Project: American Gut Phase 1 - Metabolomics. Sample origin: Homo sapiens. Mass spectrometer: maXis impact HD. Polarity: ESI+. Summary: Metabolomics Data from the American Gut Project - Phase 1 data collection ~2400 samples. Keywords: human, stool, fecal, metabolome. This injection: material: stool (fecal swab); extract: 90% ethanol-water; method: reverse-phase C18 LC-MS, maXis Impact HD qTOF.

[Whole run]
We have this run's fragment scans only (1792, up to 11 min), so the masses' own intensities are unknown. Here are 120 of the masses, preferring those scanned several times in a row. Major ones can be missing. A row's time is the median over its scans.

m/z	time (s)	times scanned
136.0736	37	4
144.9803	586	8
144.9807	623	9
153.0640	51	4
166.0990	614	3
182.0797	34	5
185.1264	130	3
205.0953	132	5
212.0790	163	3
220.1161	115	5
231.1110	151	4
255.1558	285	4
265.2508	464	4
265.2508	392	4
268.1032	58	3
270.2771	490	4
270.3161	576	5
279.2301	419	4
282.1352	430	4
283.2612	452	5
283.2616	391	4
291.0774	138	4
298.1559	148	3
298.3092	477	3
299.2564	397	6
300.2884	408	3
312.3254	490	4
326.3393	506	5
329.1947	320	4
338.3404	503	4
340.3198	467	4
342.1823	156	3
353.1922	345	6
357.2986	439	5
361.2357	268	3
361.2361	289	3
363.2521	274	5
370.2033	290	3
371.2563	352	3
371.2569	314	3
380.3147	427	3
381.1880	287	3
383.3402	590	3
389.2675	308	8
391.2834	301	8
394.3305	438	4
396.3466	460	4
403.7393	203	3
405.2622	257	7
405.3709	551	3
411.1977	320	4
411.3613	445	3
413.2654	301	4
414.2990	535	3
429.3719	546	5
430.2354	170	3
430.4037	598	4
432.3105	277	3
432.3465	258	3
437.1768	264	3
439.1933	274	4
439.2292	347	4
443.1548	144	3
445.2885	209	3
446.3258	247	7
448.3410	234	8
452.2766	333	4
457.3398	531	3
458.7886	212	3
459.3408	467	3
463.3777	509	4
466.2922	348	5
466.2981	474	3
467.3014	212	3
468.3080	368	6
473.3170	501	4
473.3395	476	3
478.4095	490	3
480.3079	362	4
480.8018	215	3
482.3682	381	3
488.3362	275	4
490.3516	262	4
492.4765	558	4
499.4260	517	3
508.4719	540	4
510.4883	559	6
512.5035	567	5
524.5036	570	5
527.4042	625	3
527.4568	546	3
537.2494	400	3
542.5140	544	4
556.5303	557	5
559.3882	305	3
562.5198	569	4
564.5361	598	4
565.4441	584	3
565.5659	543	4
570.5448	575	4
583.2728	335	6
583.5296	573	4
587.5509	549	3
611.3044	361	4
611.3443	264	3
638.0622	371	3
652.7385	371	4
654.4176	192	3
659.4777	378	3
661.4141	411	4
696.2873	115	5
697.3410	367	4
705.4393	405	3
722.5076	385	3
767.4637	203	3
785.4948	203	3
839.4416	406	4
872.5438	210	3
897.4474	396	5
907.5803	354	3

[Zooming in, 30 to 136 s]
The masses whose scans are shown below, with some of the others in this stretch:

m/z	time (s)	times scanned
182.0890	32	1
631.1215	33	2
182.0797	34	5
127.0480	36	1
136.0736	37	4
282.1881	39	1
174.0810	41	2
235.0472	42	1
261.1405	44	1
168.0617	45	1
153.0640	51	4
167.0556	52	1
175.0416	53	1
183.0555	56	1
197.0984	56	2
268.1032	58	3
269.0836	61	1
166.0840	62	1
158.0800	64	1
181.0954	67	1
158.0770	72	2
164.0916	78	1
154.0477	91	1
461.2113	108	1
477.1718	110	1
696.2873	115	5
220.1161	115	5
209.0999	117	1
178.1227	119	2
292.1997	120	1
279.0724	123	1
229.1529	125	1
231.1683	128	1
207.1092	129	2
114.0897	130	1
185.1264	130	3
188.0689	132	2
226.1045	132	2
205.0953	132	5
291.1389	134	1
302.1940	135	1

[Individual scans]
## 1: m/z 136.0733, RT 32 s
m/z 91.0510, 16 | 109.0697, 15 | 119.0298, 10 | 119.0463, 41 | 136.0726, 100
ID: Losses from the precursor: NH3 to 119.0463, CH3NO to 91.0510. Ion C6H11NNaO+, likely [M+Na]+ of C6H11NO; structure open. Estimated probability 0.78.
Candidates for C6H11NO [M+Na]+, with the chance of each:
- N-isopropylacrylamide, C=CC(=O)NC(C)C, p=0.42
- none of these, p=0.58

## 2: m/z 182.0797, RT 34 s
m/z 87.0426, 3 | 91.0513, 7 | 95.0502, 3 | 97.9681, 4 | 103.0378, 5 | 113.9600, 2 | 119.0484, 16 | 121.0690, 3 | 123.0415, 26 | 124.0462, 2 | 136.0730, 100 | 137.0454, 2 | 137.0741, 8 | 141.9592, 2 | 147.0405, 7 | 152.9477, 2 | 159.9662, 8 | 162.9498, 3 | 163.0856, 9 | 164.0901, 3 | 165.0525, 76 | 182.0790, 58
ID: Losses from the precursor: NH3 to 165.0525, CH2O2 to 136.0730. Composition C9H12NO3+; not identified further. Estimated probability 0.96. Likely class: Carboxylic acids and derivatives. A better scan would help confirm this.

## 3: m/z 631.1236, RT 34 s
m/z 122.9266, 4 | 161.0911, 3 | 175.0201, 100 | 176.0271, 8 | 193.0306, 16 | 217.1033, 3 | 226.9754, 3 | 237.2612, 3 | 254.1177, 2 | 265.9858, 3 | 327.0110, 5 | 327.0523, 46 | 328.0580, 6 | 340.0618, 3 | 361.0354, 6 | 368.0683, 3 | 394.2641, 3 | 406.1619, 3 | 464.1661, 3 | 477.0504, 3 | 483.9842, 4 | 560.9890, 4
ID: Formula candidates: C27H28NaO16+, score 0.25.

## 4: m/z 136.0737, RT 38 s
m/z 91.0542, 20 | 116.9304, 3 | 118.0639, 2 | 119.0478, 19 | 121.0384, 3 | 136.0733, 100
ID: Losses from the precursor: NH3 to 119.0478. Ion formula probably C6H11NNaO+. A better scan would help confirm this.

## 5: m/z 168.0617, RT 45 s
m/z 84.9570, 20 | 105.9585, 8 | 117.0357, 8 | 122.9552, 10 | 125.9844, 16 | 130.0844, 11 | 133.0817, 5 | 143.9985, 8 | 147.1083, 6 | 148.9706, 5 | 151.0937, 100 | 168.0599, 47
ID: Ion formula probably C6H11NNaO3+. Another ion of the same compound would help confirm this. Some main peaks are unassigned, so the spectrum may be mixed.

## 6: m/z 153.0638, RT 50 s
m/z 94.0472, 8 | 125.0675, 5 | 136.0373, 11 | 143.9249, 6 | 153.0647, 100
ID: Losses from the precursor: NH3 to 136.0373, CO to 125.0675. Composition C7H9N2O2+; not identified further. A better scan would help confirm this.

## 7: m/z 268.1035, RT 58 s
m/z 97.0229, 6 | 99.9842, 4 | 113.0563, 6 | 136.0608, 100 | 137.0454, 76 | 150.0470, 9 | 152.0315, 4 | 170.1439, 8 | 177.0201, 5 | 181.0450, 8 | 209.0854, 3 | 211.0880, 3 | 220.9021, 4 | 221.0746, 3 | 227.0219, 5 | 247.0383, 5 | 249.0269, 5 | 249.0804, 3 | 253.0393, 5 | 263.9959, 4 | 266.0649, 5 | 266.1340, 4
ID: Losses from the precursor: C5H8O4 to 136.0608. Tentatively Adenosine, Nc1ncnc2c1ncn2C1OC(CO)C(O)C1O or a related isomer (C10H13N5O4, [M+H]+). Estimated probability 0.55. Likely class: Purine nucleosides.
Candidates for C10H13N5O4 [M+H]+, with the chance of each:
- Adenosine, Nc1ncnc2c1ncn2C1OC(CO)C(O)C1O, p=0.23
- 2-(6-aminopurin-9-yl)-5-methoxyoxolane-3,4-diol, COC1OC(n2cnc3c(N)ncnc32)C(O)C1O, p=0.05
- none of these, p=0.72

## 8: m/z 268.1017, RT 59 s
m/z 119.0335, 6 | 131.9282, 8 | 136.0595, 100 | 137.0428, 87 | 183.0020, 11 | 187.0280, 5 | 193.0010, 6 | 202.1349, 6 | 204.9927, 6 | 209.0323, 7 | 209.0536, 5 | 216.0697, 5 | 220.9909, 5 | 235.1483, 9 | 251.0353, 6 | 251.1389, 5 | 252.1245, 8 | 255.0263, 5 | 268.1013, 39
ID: Losses from the precursor: C5H8O4 to 136.0595. Ion C10H14N5O4+, likely [M+H]+ of C10H13N5O4; structure open. A better scan would help confirm this. Estimated probability 0.85.
Candidates for C10H13N5O4 [M+H]+, with the chance of each:
- Adenosine, Nc1ncnc2c1ncn2C1OC(CO)C(O)C1O, p=0.24
- none of these, p=0.76

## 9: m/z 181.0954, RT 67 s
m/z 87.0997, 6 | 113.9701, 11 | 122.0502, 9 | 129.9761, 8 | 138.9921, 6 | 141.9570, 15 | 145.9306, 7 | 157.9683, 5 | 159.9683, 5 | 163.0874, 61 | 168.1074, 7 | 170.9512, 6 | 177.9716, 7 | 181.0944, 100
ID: Composition C9H13N2O2+; not identified further. A better scan would help confirm this.

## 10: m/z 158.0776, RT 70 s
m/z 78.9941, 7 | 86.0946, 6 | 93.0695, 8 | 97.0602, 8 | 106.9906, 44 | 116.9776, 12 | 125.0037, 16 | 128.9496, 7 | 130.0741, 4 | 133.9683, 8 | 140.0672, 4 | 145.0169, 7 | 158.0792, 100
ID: Fragments with one fitting formula: 86.0946 C5H12N+.

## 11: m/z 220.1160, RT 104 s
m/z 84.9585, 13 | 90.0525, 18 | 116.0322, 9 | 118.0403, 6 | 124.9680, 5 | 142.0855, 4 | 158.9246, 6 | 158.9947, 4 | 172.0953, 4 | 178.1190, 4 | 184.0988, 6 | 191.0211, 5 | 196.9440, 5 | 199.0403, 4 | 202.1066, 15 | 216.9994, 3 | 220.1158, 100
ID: Ion C9H18NO5+, likely [M+H]+ of C9H17NO5; structure open.

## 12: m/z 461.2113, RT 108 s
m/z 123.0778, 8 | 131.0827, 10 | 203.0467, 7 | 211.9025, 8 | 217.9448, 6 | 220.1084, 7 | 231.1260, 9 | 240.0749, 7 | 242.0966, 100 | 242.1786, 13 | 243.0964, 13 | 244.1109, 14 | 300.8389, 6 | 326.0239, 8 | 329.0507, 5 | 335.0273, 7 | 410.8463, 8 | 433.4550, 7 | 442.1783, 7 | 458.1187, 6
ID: Ion formula probably C18H34N2NaO10+. Another ion of the same compound would help confirm this. Estimated probability 0.69.

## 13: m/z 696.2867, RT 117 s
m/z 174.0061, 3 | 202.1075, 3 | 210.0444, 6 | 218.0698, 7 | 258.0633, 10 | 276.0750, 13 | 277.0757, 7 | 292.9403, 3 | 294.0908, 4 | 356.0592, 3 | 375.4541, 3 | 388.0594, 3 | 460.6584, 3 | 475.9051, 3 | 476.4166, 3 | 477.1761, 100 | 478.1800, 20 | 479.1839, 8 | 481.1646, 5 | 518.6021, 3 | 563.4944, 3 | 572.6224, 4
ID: Formula candidates: C33H46NO15+, score 0.12.

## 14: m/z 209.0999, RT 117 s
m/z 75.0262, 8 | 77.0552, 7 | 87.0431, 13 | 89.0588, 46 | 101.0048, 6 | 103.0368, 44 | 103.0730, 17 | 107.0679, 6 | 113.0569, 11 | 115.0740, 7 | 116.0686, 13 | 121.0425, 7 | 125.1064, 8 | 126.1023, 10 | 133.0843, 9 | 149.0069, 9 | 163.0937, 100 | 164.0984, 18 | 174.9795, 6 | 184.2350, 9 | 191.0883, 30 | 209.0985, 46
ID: Losses from the precursor: H2O to 191.0883, CH2O2 to 163.0937. Ion C8H17O6+, likely [M+H]+ of C8H16O6; structure open. Estimated probability 0.78.

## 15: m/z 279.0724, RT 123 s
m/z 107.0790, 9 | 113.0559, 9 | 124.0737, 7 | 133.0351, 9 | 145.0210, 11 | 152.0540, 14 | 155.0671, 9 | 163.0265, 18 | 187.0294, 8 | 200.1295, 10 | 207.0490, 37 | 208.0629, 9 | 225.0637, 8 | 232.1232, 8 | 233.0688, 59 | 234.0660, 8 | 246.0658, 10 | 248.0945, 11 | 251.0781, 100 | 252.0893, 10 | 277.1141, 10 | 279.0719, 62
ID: Losses from the precursor: CO to 251.0781. Ion formula probably C14H12N2NaO3+. Another ion of the same compound would help confirm this.

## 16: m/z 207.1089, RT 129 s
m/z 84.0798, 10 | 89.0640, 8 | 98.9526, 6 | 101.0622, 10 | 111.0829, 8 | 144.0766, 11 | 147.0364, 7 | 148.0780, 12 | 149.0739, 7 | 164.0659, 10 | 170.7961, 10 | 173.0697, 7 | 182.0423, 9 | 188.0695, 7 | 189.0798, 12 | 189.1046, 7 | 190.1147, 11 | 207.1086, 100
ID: Ion formula probably C9H16N2NaO2+. Another ion of the same compound would help confirm this.

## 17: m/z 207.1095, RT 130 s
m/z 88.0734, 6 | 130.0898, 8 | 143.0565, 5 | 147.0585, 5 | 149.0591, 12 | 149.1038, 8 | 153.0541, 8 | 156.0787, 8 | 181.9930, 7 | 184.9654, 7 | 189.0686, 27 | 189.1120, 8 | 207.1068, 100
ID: Composition C9H16N2NaO2+; not identified further. Another ion of the same compound would help confirm this.

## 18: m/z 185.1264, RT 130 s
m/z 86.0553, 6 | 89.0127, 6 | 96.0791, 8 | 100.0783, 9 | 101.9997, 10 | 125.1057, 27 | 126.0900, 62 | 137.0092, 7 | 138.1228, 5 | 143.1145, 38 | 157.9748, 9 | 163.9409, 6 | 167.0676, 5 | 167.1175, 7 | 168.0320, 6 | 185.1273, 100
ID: Losses from the precursor: C2H2O to 143.1145, C2H4O2 to 125.1057. Ion C9H17N2O2+, likely [M+H]+ of C9H16N2O2; structure open. A better scan would help confirm this. Estimated probability 0.79.
Candidates for C9H16N2O2 [M+H]+, with the chance of each:
- N-[3-(2-oxopyrrolidin-1-yl)propyl]acetamide, CC(=O)NCCCN1CCCC1=O, p=0.36
- none of these, p=0.64

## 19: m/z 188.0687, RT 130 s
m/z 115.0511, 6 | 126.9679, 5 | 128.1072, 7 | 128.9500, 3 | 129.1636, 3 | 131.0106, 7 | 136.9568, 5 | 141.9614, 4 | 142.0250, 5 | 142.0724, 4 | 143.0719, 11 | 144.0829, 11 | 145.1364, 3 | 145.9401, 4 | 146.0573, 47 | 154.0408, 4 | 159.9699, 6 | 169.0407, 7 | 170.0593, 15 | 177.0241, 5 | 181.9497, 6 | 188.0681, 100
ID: Losses from the precursor: C2H2O to 146.0573. Ion formula probably C11H10NO2+. Estimated probability 0.73.

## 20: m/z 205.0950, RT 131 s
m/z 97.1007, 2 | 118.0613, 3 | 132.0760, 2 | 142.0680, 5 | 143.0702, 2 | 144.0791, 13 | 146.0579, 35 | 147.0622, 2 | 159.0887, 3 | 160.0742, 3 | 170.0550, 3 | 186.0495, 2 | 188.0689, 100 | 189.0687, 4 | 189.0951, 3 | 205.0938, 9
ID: Losses from the precursor: NH3 to 188.0689. Likely Tryptophan, NC(Cc1c[nH]c2ccccc12)C(=O)O (C11H12N2O2, [M+H]+). Estimated probability 0.86. Likely class: Indoles and derivatives. A better scan would help confirm this.
Candidates for C11H12N2O2 [M+H]+, with the chance of each:
- Tryptophan, NC(Cc1c[nH]c2ccccc12)C(=O)O, p=0.86
- none of these, p=0.14

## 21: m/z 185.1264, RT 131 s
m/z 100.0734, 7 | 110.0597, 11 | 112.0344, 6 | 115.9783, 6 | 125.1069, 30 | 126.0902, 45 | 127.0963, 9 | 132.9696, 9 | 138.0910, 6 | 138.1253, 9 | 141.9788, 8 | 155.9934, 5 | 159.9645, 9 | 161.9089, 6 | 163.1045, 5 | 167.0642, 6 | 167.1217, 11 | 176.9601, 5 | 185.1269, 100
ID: Ion C9H17N2O2+, likely [M+H]+ of C9H16N2O2; structure open. A better scan would help confirm this. Estimated probability 0.78.
Candidates for C9H16N2O2 [M+H]+, with the chance of each:
- N-[3-(2-oxopyrrolidin-1-yl)propyl]acetamide, CC(=O)NCCCN1CCCC1=O, p=0.36
- none of these, p=0.64

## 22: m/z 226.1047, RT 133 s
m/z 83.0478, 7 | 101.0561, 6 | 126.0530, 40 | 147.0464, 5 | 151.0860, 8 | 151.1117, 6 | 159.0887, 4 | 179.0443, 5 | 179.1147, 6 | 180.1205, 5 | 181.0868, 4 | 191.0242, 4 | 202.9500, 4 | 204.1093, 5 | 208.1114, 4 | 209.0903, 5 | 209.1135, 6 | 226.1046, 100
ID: Ion formula probably C11H16NO4+. A better scan would help confirm this.

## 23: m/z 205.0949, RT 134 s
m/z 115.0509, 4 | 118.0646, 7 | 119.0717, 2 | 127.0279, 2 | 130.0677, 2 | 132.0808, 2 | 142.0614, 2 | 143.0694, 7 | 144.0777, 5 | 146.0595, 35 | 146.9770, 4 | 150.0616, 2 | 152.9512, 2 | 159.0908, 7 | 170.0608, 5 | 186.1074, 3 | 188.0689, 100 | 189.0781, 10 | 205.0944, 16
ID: Losses from the precursor: NH3 to 188.0689. Likely Tryptophan, NC(Cc1c[nH]c2ccccc12)C(=O)O (C11H12N2O2, [M+H]+). Estimated probability 0.82. Likely class: Indoles and derivatives.
Candidates for C11H12N2O2 [M+H]+, with the chance of each:
- Tryptophan, NC(Cc1c[nH]c2ccccc12)C(=O)O, p=0.82
- none of these, p=0.18

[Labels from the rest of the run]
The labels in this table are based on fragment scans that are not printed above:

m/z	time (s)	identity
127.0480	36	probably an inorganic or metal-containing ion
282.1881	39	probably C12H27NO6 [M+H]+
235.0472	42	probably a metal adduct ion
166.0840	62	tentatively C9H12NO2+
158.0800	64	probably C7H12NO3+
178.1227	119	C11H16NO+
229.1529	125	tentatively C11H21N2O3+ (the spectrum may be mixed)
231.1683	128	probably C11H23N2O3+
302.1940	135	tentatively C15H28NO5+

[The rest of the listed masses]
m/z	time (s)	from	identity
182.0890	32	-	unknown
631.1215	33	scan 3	unknown
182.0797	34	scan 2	probably C9H12NO3+
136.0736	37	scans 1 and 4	probably C6H11NO [M+Na]+
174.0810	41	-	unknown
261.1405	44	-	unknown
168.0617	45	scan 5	tentatively C6H11NNaO3+ (the spectrum may be mixed)
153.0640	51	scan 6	probably C7H9N2O2+
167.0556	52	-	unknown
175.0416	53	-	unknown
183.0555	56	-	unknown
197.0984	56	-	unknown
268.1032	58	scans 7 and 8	tentatively Adenosine or an isomer, C10H13N5O4 [M+H]+
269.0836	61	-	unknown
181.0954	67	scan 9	probably C9H13N2O2+
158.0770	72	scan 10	unknown
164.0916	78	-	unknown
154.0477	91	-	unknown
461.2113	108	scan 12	tentatively C18H34N2NaO10+
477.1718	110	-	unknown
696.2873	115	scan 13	unknown
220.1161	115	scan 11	probably C9H17NO5 [M+H]+
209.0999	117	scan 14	probably C8H16O6 [M+H]+
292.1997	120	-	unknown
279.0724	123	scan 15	tentatively C14H12N2NaO3+
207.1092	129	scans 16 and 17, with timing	probably [M+Na]+ of the molecule that gives 185.1264 (C9H16N2O2)
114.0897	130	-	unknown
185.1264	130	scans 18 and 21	probably C9H16N2O2 [M+H]+
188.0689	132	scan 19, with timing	probably [M+H-NH3]+ of the molecule that gives 205.0953 (likely Tryptophan)
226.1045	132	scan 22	tentatively C11H16NO4+
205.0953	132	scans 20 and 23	likely Tryptophan, C11H12N2O2 [M+H]+
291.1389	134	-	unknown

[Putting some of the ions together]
- At 130 s, 2 masses probably come from one molecule, C9H16N2O2: 185.1264 [M+H]+ and 207.1092 [M+Na]+.
- At 132 s, 2 masses probably come from one molecule, likely Tryptophan (C11H12N2O2): 205.0953 [M+H]+ and 188.0689 [M+H-NH3]+.